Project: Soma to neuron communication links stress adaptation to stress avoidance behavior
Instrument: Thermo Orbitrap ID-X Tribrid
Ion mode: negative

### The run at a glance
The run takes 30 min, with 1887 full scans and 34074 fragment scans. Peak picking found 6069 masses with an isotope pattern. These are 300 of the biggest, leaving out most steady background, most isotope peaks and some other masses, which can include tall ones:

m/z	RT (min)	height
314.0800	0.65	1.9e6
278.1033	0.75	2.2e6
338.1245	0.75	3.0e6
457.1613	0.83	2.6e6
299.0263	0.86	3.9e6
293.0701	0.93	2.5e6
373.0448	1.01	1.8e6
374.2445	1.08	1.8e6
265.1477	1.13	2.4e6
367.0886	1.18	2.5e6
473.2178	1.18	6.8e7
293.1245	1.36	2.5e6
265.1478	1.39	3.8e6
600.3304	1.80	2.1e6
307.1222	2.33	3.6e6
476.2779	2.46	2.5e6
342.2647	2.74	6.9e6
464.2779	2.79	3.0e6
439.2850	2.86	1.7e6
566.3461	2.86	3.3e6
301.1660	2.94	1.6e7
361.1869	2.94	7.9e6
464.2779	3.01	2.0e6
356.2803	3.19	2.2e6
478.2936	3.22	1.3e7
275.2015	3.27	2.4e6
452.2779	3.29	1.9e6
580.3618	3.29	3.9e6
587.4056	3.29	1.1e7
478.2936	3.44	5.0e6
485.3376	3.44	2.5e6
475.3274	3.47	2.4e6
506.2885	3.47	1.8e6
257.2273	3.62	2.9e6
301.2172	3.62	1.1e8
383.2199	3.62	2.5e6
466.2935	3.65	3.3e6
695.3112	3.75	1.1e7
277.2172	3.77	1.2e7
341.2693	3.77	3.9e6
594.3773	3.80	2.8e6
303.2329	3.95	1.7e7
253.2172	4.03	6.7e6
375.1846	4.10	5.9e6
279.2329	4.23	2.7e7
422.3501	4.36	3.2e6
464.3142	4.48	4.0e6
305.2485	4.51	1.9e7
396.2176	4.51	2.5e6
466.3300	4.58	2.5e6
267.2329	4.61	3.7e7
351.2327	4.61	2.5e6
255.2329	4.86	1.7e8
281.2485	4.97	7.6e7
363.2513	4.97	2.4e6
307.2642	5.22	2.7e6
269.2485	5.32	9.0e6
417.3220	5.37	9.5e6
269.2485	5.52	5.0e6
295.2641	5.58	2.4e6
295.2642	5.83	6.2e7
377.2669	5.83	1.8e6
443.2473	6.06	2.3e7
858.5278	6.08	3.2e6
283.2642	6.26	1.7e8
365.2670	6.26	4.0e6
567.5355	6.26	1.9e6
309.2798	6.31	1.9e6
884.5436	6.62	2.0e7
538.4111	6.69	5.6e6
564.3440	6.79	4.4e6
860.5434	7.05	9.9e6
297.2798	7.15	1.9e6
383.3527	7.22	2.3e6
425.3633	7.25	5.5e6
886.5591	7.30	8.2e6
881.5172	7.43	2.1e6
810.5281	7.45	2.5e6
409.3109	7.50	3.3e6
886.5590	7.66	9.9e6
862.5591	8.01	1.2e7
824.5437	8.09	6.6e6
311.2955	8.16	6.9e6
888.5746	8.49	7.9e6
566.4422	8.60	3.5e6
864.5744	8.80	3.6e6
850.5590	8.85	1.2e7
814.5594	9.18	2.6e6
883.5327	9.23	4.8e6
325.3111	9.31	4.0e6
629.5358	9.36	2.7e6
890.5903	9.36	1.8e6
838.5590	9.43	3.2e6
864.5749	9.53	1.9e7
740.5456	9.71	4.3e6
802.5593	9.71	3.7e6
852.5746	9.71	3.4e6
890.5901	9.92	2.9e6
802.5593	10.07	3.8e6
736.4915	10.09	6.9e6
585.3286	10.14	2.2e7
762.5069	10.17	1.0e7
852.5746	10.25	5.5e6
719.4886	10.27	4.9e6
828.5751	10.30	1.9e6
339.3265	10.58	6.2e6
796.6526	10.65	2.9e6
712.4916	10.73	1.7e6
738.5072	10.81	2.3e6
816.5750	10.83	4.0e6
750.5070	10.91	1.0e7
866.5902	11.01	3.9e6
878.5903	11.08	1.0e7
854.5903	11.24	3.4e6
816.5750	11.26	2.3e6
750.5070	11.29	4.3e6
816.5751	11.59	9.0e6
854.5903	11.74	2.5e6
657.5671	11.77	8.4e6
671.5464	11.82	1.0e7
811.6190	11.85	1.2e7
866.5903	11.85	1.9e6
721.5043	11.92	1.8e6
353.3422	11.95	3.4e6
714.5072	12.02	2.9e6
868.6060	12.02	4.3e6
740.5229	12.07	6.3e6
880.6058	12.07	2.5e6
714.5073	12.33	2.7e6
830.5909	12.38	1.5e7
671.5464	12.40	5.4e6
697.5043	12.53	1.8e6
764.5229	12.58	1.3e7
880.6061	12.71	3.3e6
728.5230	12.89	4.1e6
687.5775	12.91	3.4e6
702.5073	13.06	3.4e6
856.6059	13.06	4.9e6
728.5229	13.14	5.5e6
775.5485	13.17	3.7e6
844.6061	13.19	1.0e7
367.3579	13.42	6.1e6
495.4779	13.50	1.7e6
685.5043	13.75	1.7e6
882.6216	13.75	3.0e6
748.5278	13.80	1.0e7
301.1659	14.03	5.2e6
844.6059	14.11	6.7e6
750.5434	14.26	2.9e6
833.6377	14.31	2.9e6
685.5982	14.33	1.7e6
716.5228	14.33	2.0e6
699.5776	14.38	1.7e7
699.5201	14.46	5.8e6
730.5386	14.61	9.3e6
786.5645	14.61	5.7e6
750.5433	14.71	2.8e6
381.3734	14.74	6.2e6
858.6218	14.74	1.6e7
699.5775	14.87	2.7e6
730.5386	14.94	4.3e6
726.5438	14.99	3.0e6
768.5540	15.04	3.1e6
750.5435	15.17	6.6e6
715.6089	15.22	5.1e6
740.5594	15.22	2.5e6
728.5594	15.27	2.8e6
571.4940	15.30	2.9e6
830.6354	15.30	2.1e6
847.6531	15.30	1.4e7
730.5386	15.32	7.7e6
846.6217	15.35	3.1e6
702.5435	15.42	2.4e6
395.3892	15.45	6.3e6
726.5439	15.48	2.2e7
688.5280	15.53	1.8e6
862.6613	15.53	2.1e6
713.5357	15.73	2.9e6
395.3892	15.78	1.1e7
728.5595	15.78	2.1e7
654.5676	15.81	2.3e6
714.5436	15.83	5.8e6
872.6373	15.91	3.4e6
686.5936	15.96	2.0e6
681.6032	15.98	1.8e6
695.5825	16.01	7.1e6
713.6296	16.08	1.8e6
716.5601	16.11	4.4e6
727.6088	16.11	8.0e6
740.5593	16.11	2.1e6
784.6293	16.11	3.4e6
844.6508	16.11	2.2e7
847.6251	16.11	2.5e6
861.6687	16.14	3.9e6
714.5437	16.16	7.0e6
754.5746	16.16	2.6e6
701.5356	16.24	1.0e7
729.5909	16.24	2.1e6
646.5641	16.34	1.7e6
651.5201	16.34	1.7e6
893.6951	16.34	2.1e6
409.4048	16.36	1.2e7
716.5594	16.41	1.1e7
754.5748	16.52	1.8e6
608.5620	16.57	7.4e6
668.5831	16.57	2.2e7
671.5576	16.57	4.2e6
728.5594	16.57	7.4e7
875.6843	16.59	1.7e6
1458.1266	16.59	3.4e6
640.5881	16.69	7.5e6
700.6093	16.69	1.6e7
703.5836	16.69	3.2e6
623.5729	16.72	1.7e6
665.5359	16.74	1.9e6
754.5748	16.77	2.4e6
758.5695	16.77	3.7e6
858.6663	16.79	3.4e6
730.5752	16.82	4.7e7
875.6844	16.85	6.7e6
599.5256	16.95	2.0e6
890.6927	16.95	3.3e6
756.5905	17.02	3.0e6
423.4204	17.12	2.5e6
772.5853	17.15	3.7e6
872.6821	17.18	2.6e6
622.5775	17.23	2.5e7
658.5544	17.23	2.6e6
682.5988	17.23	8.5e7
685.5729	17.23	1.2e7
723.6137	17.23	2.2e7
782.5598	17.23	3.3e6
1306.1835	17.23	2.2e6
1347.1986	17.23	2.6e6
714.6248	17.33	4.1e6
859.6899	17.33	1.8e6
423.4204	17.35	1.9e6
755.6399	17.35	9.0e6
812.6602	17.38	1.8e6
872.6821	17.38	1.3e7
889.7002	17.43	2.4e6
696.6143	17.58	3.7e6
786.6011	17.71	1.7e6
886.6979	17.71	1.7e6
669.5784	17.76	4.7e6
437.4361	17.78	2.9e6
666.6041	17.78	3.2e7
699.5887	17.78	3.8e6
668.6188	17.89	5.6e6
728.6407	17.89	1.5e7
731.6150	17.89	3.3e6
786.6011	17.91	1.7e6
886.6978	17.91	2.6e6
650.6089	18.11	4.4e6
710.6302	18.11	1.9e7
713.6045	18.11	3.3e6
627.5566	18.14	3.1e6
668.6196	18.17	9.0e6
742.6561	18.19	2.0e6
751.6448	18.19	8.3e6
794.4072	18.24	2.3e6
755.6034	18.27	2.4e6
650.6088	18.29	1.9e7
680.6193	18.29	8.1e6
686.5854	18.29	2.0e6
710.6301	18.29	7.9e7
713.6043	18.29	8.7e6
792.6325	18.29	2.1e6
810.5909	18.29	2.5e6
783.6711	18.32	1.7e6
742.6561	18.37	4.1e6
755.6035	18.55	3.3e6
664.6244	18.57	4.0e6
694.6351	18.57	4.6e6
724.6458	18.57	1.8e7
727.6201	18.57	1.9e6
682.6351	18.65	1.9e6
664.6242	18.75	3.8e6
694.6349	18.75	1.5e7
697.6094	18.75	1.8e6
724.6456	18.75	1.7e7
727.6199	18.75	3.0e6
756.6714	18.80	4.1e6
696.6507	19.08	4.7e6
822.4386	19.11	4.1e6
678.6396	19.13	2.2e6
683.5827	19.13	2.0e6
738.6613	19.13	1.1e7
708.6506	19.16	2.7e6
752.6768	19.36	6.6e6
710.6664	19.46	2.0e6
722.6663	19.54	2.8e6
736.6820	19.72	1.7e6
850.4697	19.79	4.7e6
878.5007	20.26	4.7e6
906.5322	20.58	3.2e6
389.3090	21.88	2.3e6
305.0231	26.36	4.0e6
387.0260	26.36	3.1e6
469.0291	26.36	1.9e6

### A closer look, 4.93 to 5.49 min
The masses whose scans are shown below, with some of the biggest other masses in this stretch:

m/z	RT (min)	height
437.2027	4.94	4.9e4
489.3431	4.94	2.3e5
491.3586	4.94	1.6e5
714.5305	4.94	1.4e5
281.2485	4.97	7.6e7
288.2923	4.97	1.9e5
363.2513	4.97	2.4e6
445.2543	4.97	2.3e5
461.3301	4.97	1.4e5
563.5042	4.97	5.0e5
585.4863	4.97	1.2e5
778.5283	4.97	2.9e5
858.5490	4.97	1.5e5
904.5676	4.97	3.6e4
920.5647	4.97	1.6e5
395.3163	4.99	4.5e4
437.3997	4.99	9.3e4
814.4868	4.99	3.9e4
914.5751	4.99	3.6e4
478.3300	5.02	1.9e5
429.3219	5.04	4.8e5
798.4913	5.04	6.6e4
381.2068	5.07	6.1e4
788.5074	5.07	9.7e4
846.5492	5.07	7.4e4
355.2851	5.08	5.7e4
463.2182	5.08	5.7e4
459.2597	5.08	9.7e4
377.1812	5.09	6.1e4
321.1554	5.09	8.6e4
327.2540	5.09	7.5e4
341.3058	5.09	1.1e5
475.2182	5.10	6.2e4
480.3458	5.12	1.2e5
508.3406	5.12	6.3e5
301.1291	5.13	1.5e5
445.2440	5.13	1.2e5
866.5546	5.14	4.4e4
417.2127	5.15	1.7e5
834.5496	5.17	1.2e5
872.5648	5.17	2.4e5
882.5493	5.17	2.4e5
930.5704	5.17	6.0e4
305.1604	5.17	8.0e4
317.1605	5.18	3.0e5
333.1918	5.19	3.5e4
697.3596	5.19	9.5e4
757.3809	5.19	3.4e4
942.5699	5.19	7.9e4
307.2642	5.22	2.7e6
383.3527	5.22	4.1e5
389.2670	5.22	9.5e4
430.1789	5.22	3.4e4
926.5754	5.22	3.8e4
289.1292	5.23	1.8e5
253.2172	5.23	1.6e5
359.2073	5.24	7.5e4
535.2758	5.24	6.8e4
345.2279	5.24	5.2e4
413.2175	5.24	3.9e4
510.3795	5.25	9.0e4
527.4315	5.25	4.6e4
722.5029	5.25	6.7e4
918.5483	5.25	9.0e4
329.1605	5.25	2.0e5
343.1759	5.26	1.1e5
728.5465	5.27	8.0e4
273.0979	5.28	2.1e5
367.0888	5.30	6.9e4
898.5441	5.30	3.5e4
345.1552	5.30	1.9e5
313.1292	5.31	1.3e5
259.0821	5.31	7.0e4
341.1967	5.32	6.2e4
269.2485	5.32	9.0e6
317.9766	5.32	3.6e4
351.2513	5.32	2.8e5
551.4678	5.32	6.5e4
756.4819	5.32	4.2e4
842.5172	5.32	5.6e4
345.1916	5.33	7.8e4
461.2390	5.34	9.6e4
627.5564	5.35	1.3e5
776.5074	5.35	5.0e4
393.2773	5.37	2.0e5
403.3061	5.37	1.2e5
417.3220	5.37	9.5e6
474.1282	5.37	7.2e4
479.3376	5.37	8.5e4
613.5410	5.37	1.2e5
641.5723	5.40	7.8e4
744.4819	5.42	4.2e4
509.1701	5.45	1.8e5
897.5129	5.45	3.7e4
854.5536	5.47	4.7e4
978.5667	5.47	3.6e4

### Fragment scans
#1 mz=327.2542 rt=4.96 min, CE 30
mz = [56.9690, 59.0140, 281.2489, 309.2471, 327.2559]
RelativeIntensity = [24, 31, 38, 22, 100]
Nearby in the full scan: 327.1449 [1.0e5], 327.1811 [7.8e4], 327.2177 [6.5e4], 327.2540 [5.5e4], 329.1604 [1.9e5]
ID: Best ion formula, uncertain: C19H35O4-. Estimated probability 0.90. The spectrum may be mixed.
Fragment ions: 59.0140 C2H3O2-; 281.2489 C18H33O2-; 327.2559 C19H35O4- (precursor)

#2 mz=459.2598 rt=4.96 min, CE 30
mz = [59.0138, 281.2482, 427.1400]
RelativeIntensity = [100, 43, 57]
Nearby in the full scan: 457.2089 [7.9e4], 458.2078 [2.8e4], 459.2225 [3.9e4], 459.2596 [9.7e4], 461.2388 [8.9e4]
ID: Best ion formula, uncertain: C23H39O9-. A better scan would help confirm this. Estimated probability 0.83.
Fragment ions: 59.0138 C2H3O2-; 281.2482 C18H33O2-

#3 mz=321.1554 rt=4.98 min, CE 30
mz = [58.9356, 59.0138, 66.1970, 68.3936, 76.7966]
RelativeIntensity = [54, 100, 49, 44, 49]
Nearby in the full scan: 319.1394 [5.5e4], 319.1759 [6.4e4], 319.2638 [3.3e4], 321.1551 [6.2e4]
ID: Best ion formula, uncertain: C14H25O8-. A better scan would help confirm this. Much of the strong signal is not assigned to this ion.

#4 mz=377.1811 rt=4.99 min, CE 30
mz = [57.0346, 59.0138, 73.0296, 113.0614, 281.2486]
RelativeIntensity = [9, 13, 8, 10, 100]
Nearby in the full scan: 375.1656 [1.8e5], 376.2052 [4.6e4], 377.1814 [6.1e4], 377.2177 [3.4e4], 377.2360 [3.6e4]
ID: Best ion formula, uncertain: C17H29O9-. A better scan would help confirm this. Much of the strong signal is not assigned to this ion. The spectrum may be mixed.

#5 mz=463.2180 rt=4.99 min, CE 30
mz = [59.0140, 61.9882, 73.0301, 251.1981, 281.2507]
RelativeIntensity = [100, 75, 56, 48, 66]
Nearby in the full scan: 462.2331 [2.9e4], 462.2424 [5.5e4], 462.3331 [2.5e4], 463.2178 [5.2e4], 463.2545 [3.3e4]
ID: Best ion formula, uncertain: C21H35O11-. This ion alone may not settle the call.

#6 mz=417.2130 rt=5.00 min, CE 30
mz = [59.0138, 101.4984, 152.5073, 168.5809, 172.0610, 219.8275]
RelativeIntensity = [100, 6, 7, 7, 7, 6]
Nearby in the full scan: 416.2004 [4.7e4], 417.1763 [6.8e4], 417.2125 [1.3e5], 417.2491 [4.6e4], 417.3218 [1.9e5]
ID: The ion is C20H33O9-. A better scan would help confirm this. Estimated probability 0.95. The spectrum may be mixed.
Fragment ions: 59.0138 C2H3O2-

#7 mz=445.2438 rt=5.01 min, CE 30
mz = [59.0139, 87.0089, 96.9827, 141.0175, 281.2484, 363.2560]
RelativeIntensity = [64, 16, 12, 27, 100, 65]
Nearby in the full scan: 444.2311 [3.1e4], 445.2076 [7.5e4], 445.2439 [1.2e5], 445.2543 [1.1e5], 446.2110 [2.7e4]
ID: Best ion formula, uncertain: C22H37O9-. This ion alone may not settle the call. Estimated probability 0.87. The spectrum may be mixed.
Fragment ions: 59.0139 C2H3O2-; 87.0089 C3H3O3-; 281.2484 C18H33O2-

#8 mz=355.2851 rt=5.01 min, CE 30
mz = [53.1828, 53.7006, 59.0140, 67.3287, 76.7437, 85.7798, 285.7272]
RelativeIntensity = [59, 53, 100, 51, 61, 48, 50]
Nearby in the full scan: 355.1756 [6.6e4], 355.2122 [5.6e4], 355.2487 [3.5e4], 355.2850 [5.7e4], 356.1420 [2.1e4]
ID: The ion is C21H39O4-. A better scan would help confirm this. Much of the strong signal is not assigned to this ion. The spectrum may be mixed.

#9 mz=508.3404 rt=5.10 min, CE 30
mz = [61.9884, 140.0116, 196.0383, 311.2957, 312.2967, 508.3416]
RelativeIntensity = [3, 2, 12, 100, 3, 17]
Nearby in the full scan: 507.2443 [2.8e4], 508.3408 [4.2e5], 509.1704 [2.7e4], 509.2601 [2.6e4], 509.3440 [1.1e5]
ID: lysophosphatidylethanolamine; LPE 20:0; C25H52NO7P; [M-H]-. Branching and the place of the chain on the backbone are not determined.
Fragment ions: 196.0383 C5H11NO5P-; 311.2957 C20H39O2-; 508.3416 C25H51NO7P- (precursor)

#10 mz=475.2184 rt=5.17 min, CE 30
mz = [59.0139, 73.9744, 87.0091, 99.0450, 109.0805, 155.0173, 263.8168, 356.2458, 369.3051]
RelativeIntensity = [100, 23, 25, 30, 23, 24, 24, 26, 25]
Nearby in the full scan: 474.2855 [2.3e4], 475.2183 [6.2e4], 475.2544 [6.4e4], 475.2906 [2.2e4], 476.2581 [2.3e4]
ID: Best ion formula, uncertain: C22H35O11-. A better scan would help confirm this. Estimated probability 0.88. The spectrum may be mixed.
Fragment ions: 59.0139 C2H3O2-; 87.0091 C3H3O3-; 99.0450 C5H7O2-

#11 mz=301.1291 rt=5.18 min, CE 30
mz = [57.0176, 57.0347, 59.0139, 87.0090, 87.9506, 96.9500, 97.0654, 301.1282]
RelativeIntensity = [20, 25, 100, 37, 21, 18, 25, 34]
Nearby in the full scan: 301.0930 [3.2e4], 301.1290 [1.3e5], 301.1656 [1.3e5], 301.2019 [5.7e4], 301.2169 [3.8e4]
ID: The ion is C14H21O7-. Estimated probability 0.98.
Fragment ions: 57.0347 C3H5O-; 59.0139 C2H3O2-; 87.0090 C3H3O3-; 97.0654 C6H9O-; 301.1282 C14H21O7- (precursor)

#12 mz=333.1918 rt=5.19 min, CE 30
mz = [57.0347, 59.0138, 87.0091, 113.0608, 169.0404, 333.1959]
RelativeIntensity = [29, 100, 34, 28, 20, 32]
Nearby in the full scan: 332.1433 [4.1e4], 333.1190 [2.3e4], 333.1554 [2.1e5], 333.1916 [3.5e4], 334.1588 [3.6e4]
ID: The ion is C16H29O7-. This ion alone may not settle the call. Estimated probability 0.95.
Fragment ions: 57.0347 C3H5O-; 59.0138 C2H3O2-; 87.0091 C3H3O3-; 113.0608 C6H9O2-

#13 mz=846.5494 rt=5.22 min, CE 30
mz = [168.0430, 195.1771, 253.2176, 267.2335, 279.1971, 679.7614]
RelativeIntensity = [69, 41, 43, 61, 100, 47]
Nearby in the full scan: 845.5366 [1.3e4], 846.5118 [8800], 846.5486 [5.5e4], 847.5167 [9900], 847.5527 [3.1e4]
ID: Best ion formula, uncertain: C44H81NO12P-. Estimated probability 0.65.
Fragment ions: 168.0430 C4H11NO4P-; 253.2176 C16H29O2-; 267.2335 C17H31O2-; 279.1971 C17H27O3-

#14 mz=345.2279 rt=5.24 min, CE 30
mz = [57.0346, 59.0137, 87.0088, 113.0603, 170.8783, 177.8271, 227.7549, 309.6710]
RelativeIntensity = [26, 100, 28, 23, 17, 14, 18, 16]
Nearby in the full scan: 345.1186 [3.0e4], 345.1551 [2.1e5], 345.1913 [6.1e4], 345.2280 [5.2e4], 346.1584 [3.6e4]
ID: Best ion formula, uncertain: C18H33O6-. Estimated probability 0.85. The spectrum may be mixed.
Fragment ions: 57.0346 C3H5O-; 59.0137 C2H3O2-; 87.0088 C3H3O3-; 113.0603 C6H9O2-

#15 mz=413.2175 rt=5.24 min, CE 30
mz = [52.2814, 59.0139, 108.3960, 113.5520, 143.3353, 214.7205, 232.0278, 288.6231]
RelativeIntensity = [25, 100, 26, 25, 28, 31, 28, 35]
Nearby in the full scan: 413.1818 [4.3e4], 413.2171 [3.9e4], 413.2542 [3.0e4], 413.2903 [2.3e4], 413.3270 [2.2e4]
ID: Best ion formula, uncertain: C21H33O8-. A better scan would help confirm this. Much of the strong signal is not assigned to this ion. The spectrum may be mixed.

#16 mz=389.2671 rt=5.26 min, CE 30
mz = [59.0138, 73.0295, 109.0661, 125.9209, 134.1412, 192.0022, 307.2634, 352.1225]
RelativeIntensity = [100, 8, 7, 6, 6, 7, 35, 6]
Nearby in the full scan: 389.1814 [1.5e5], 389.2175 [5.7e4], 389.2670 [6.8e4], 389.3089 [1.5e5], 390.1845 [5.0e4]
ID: Unassigned. The spectrum may be mixed.

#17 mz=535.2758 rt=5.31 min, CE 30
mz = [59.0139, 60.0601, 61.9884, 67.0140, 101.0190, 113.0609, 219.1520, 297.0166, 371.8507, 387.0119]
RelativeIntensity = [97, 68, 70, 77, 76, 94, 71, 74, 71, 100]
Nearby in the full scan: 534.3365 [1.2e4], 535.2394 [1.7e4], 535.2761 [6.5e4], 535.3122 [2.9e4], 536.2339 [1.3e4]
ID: Best ion formula, uncertain: C25H43O12-. This ion alone may not settle the call. Much of the strong signal is not assigned to this ion. The spectrum may be mixed.

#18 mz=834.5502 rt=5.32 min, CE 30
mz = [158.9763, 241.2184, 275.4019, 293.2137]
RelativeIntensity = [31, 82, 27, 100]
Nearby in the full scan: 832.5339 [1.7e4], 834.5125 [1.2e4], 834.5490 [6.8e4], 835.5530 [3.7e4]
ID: Best ion formula, uncertain: C43H81NO12P-. A better scan would help confirm this.

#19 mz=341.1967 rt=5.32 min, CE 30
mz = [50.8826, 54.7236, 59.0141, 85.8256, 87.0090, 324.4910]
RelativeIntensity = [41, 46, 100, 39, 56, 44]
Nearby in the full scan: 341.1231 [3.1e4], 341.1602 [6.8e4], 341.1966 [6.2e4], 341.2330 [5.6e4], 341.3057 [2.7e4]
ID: The ion is C18H29O6-. The spectrum may be mixed.

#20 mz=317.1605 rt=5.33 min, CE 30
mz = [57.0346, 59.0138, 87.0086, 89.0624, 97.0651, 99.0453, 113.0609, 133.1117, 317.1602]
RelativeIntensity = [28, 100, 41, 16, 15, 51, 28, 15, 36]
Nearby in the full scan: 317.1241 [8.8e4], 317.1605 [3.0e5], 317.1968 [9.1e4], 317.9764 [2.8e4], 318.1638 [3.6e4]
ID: The ion is C15H25O7-. Estimated probability 0.92.
Fragment ions: 57.0346 C3H5O-; 59.0138 C2H3O2-; 87.0086 C3H3O3-; 97.0651 C6H9O-; 99.0453 C5H7O2-; 113.0609 C6H9O2-; 317.1602 C15H25O7- (precursor)

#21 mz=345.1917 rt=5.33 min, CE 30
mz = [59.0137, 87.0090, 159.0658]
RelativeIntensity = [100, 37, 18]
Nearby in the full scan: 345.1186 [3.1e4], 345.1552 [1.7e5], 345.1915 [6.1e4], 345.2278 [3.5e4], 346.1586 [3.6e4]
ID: Best ion formula, uncertain: C17H29O7-. Estimated probability 0.57. The spectrum may be mixed.
Fragment ions: 59.0137 C2H3O2-; 87.0090 C3H3O3-; 159.0658 C7H11O4-

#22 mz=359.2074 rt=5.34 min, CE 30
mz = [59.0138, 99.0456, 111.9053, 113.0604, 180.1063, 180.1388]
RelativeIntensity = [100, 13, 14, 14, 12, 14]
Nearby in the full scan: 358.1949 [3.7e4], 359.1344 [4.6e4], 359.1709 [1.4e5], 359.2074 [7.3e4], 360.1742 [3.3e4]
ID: The ion is C18H31O7-. Estimated probability 0.92.
Fragment ions: 59.0138 C2H3O2-; 99.0456 C5H7O2-; 113.0604 C6H9O2-

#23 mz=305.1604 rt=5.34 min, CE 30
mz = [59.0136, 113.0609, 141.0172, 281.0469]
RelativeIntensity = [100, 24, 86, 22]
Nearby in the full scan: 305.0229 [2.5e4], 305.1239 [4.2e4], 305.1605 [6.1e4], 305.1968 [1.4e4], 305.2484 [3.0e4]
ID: The ion is C14H25O7-. This ion alone may not settle the call. Estimated probability 0.98.
Fragment ions: 59.0136 C2H3O2-; 113.0609 C6H9O2-

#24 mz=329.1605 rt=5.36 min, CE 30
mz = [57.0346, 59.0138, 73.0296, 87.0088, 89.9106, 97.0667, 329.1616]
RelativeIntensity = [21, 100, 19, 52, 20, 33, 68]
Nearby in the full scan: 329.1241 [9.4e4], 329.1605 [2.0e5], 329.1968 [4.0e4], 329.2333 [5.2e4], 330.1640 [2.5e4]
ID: The ion is C16H25O7-. Estimated probability 0.97.
Fragment ions: 57.0346 C3H5O-; 59.0138 C2H3O2-; 73.0296 C3H5O2-; 87.0088 C3H3O3-; 97.0667 C6H9O-; 329.1616 C16H25O7- (precursor)

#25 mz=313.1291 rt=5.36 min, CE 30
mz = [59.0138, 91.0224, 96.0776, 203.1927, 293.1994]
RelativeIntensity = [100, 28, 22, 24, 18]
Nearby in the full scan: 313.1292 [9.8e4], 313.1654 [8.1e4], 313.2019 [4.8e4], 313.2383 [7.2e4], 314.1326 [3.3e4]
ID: The ion is C15H21O7-. This ion alone may not settle the call. Estimated probability 0.94.
Fragment ions: 59.0138 C2H3O2-

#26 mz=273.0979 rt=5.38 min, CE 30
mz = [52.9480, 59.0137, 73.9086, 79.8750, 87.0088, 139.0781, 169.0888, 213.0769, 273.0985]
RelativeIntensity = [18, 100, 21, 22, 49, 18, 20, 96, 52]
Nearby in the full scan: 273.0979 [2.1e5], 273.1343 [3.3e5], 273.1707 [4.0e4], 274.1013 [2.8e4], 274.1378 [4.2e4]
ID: The ion is C12H17O7-. Estimated probability 0.99.
Fragment ions: 59.0137 C2H3O2-; 87.0088 C3H3O3-; 213.0769 C10H13O5-; 273.0985 C12H17O7- (precursor)

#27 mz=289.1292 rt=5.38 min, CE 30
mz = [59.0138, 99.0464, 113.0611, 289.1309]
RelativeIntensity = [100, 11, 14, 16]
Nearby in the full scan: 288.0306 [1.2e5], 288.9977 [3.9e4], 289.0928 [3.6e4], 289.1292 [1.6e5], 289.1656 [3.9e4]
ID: The ion is C13H21O7-. Estimated probability 0.90.
Fragment ions: 59.0138 C2H3O2-; 113.0611 C6H9O2-; 289.1309 C13H21O7- (precursor)

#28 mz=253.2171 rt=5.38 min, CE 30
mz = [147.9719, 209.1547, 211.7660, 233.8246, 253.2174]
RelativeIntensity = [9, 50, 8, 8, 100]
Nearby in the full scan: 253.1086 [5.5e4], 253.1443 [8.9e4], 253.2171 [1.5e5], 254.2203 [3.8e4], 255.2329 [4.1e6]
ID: Ion C16H29O2-, likely [M-H]- of C16H30O2; structure open. Estimated probability 0.80. The spectrum may be mixed.
Fragment ions: 209.1547 C13H21O2-; 253.2174 C16H29O2- (precursor)

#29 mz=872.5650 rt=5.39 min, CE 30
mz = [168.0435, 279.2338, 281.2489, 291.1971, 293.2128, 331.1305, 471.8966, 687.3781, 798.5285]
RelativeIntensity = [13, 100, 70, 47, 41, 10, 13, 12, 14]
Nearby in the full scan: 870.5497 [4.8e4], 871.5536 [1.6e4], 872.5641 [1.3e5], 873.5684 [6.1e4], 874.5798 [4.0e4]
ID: Best ion formula, uncertain: C46H83NO12P-. Estimated probability 0.54.
Fragment ions: 168.0435 C4H11NO4P-; 279.2338 C18H31O2-; 281.2489 C18H33O2-; 291.1971 C18H27O3-; 293.2128 C18H29O3-; 798.5285 C43H77NO10P-
Chance of each structure for C46H84NO12P [M-H]-: 0.05 CCCCCCC=CCCCCCCCCCC(=O)OCC(COP(=O)([O-])OCC[N+](C)(C)C)OC(=O)CCCCC(=O)CC1C(O)CC(O)C1C=CC(O)CCCCC; 0.04 CCCCCCCCC=CCCCCCCCC(=O)OC(COC(=O)CCCCC(=O)CC1C(O)CC(O)C1C=CC(O)CCCCC)COP(=O)([O-])OCC[N+](C)(C)C; 0.04 CCCCCCCCC=CCCCCCCCC(=O)OC(COC(=O)CCCC=CCC1C(O)CC(O)OC1C=CC(O)CCCCC)COP(=O)([O-])OCC[N+](C)(C)C; 0.87 other

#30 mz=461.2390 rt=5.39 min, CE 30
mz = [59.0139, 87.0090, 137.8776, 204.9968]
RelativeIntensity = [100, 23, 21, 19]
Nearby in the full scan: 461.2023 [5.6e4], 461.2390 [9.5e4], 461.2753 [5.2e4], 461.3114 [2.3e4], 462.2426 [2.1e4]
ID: The ion is C22H37O10-. A better scan would help confirm this. Estimated probability 0.96. The spectrum may be mixed.
Fragment ions: 59.0139 C2H3O2-; 87.0090 C3H3O3-

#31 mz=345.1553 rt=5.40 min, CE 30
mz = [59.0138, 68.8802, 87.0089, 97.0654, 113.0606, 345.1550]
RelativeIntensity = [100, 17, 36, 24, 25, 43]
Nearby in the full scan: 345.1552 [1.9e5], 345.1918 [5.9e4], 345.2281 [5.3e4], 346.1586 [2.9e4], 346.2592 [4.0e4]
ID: Best ion formula, uncertain: C16H25O8-. Estimated probability 0.90.
Fragment ions: 59.0138 C2H3O2-; 87.0089 C3H3O3-; 97.0654 C6H9O-; 113.0606 C6H9O2-; 345.1550 C16H25O8- (precursor)

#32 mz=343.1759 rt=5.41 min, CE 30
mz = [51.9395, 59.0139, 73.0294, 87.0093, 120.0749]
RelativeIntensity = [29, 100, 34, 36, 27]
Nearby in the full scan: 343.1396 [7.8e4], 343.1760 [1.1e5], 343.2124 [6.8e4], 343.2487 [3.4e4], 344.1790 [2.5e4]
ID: The ion is C17H27O7-. Estimated probability 0.93.
Fragment ions: 59.0139 C2H3O2-; 73.0294 C3H5O2-; 87.0093 C3H3O3-

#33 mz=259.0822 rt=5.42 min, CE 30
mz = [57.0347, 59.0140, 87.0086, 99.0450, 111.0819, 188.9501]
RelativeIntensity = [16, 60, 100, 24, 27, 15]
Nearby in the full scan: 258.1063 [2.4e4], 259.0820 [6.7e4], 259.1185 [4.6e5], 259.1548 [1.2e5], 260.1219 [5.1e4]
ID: The ion is C11H15O7-. Estimated probability 0.99.
Fragment ions: 57.0347 C3H5O-; 59.0140 C2H3O2-; 87.0086 C3H3O3-; 99.0450 C5H7O2-; 111.0819 C7H11O-

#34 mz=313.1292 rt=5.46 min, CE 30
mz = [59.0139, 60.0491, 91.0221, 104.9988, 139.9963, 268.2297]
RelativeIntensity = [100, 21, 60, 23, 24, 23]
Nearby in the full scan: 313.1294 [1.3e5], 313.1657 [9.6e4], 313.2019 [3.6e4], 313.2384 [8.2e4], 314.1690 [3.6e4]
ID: The ion is C15H21O7-. This ion alone may not settle the call. Estimated probability 0.95.
Fragment ions: 59.0139 C2H3O2-

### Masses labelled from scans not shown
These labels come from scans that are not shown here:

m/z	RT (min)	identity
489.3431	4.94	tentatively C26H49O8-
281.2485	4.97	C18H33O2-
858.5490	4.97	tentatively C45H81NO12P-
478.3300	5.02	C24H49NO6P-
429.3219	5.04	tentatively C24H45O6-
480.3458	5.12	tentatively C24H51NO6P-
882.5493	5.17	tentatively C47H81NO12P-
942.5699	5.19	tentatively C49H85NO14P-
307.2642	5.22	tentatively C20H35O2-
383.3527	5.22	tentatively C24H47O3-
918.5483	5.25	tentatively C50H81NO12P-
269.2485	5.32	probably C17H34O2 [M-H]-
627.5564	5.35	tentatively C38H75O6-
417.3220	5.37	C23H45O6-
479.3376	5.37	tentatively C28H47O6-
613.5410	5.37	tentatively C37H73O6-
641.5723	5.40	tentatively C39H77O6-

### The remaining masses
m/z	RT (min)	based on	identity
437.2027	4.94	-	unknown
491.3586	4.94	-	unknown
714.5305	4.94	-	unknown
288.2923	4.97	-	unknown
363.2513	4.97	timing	probably [M-H+CH3COONa]- of the molecule that gives 281.2485 (C18H34O2)
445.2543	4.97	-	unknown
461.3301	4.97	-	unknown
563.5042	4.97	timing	probably [2M-H]- of the molecule that gives 281.2485 (C18H34O2)
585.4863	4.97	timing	probably [2M+Na-2H]- of the molecule that gives 281.2485 (C18H34O2)
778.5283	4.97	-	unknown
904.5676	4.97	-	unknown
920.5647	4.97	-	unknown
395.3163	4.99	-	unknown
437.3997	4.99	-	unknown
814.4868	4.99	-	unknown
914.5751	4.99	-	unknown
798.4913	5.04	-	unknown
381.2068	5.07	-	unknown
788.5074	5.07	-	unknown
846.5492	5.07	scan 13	tentatively C44H81NO12P-
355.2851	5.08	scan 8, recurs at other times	probably C21H39O4- (the spectrum may be mixed) (perhaps background, or a peak's tail)
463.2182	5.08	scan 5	tentatively C21H35O11-
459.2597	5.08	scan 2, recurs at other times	tentatively C23H39O9- (perhaps background, or a peak's tail)
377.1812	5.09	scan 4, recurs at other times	tentatively C17H29O9- (the spectrum may be mixed) (perhaps background, or a peak's tail)
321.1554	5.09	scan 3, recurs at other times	tentatively C14H25O8- (the spectrum may be mixed) (perhaps background, or a peak's tail)
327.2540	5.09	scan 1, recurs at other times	tentatively C19H35O4- (the spectrum may be mixed) (perhaps background, or a peak's tail)
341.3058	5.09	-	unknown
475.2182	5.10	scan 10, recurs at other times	tentatively C22H35O11- (the spectrum may be mixed) (perhaps background, or a peak's tail)
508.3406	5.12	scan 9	LPE 20:0, C25H52NO7P [M-H]-
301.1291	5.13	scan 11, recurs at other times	C14H21O7- (perhaps background, or a peak's tail)
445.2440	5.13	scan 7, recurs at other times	tentatively C22H37O9- (the spectrum may be mixed) (perhaps background, or a peak's tail)
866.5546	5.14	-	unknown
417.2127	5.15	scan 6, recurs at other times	probably C20H33O9- (the spectrum may be mixed) (perhaps background, or a peak's tail)
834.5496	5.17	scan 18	tentatively C43H81NO12P-
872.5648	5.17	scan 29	tentatively C46H83NO12P-
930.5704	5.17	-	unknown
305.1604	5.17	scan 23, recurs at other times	probably C14H25O7- (perhaps background, or a peak's tail)
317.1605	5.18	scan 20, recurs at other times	C15H25O7- (perhaps background, or a peak's tail)
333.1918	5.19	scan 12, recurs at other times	probably C16H29O7- (perhaps background, or a peak's tail)
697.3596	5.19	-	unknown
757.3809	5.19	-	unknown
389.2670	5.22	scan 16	unknown
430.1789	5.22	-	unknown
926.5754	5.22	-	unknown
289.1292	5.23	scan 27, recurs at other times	C13H21O7- (perhaps background, or a peak's tail)
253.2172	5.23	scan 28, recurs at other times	probably C16H30O2 [M-H]- (the spectrum may be mixed) (perhaps background, or a peak's tail)
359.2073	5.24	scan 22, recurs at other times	C18H31O7- (perhaps background, or a peak's tail)
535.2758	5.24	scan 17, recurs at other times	tentatively C25H43O12- (the spectrum may be mixed) (perhaps background, or a peak's tail)
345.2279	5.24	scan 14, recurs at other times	tentatively C18H33O6- (the spectrum may be mixed) (perhaps background, or a peak's tail)
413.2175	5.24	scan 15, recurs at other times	tentatively C21H33O8- (the spectrum may be mixed) (perhaps background, or a peak's tail)
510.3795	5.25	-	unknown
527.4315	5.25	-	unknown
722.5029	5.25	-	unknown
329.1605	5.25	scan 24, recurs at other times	C16H25O7- (perhaps background, or a peak's tail)
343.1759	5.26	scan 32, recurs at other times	C17H27O7- (perhaps background, or a peak's tail)
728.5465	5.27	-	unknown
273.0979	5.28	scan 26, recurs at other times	C12H17O7- (perhaps background, or a peak's tail)
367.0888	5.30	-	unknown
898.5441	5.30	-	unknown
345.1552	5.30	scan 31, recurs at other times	tentatively C16H25O8- (perhaps background, or a peak's tail)
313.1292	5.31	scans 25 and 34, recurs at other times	probably C15H21O7- (perhaps background, or a peak's tail)
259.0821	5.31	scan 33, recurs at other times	C11H15O7- (perhaps background, or a peak's tail)
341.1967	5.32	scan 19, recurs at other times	probably C18H29O6- (the spectrum may be mixed) (perhaps background, or a peak's tail)
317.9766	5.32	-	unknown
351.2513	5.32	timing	probably [M-H+CH3COONa]- of the molecule that gives 269.2485 (C17H34O2)
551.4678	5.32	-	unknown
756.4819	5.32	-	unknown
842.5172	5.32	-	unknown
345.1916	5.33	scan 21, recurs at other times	tentatively C17H29O7- (the spectrum may be mixed) (perhaps background, or a peak's tail)
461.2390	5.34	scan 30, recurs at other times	probably C22H37O10- (the spectrum may be mixed) (perhaps background, or a peak's tail)
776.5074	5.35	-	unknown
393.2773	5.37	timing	probably [M+Cl]- of the molecule that gives 417.3220 (C21H42O4)
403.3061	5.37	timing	probably [M+HCOO]- of the molecule that gives 417.3220 (C21H42O4)
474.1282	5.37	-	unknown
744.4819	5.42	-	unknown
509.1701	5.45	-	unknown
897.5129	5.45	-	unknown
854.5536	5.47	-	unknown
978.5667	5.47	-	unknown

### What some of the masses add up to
- At 4.97 min, 4 masses probably come from one molecule, C18H34O2: 281.2485 [M-H]-, 363.2513 [M-H+CH3COONa]-, 563.5042 [2M-H]- and 585.4863 [2M+Na-2H]-.
- At 5.32 min, 2 masses probably come from one molecule, C17H34O2: 269.2485 [M-H]- and 351.2513 [M-H+CH3COONa]-.
- At 5.37 min, 3 masses probably come from one molecule, C21H42O4: 417.3220 [M+CH3COO]-, 403.3061 [M+HCOO]- and 393.2773 [M+Cl]-.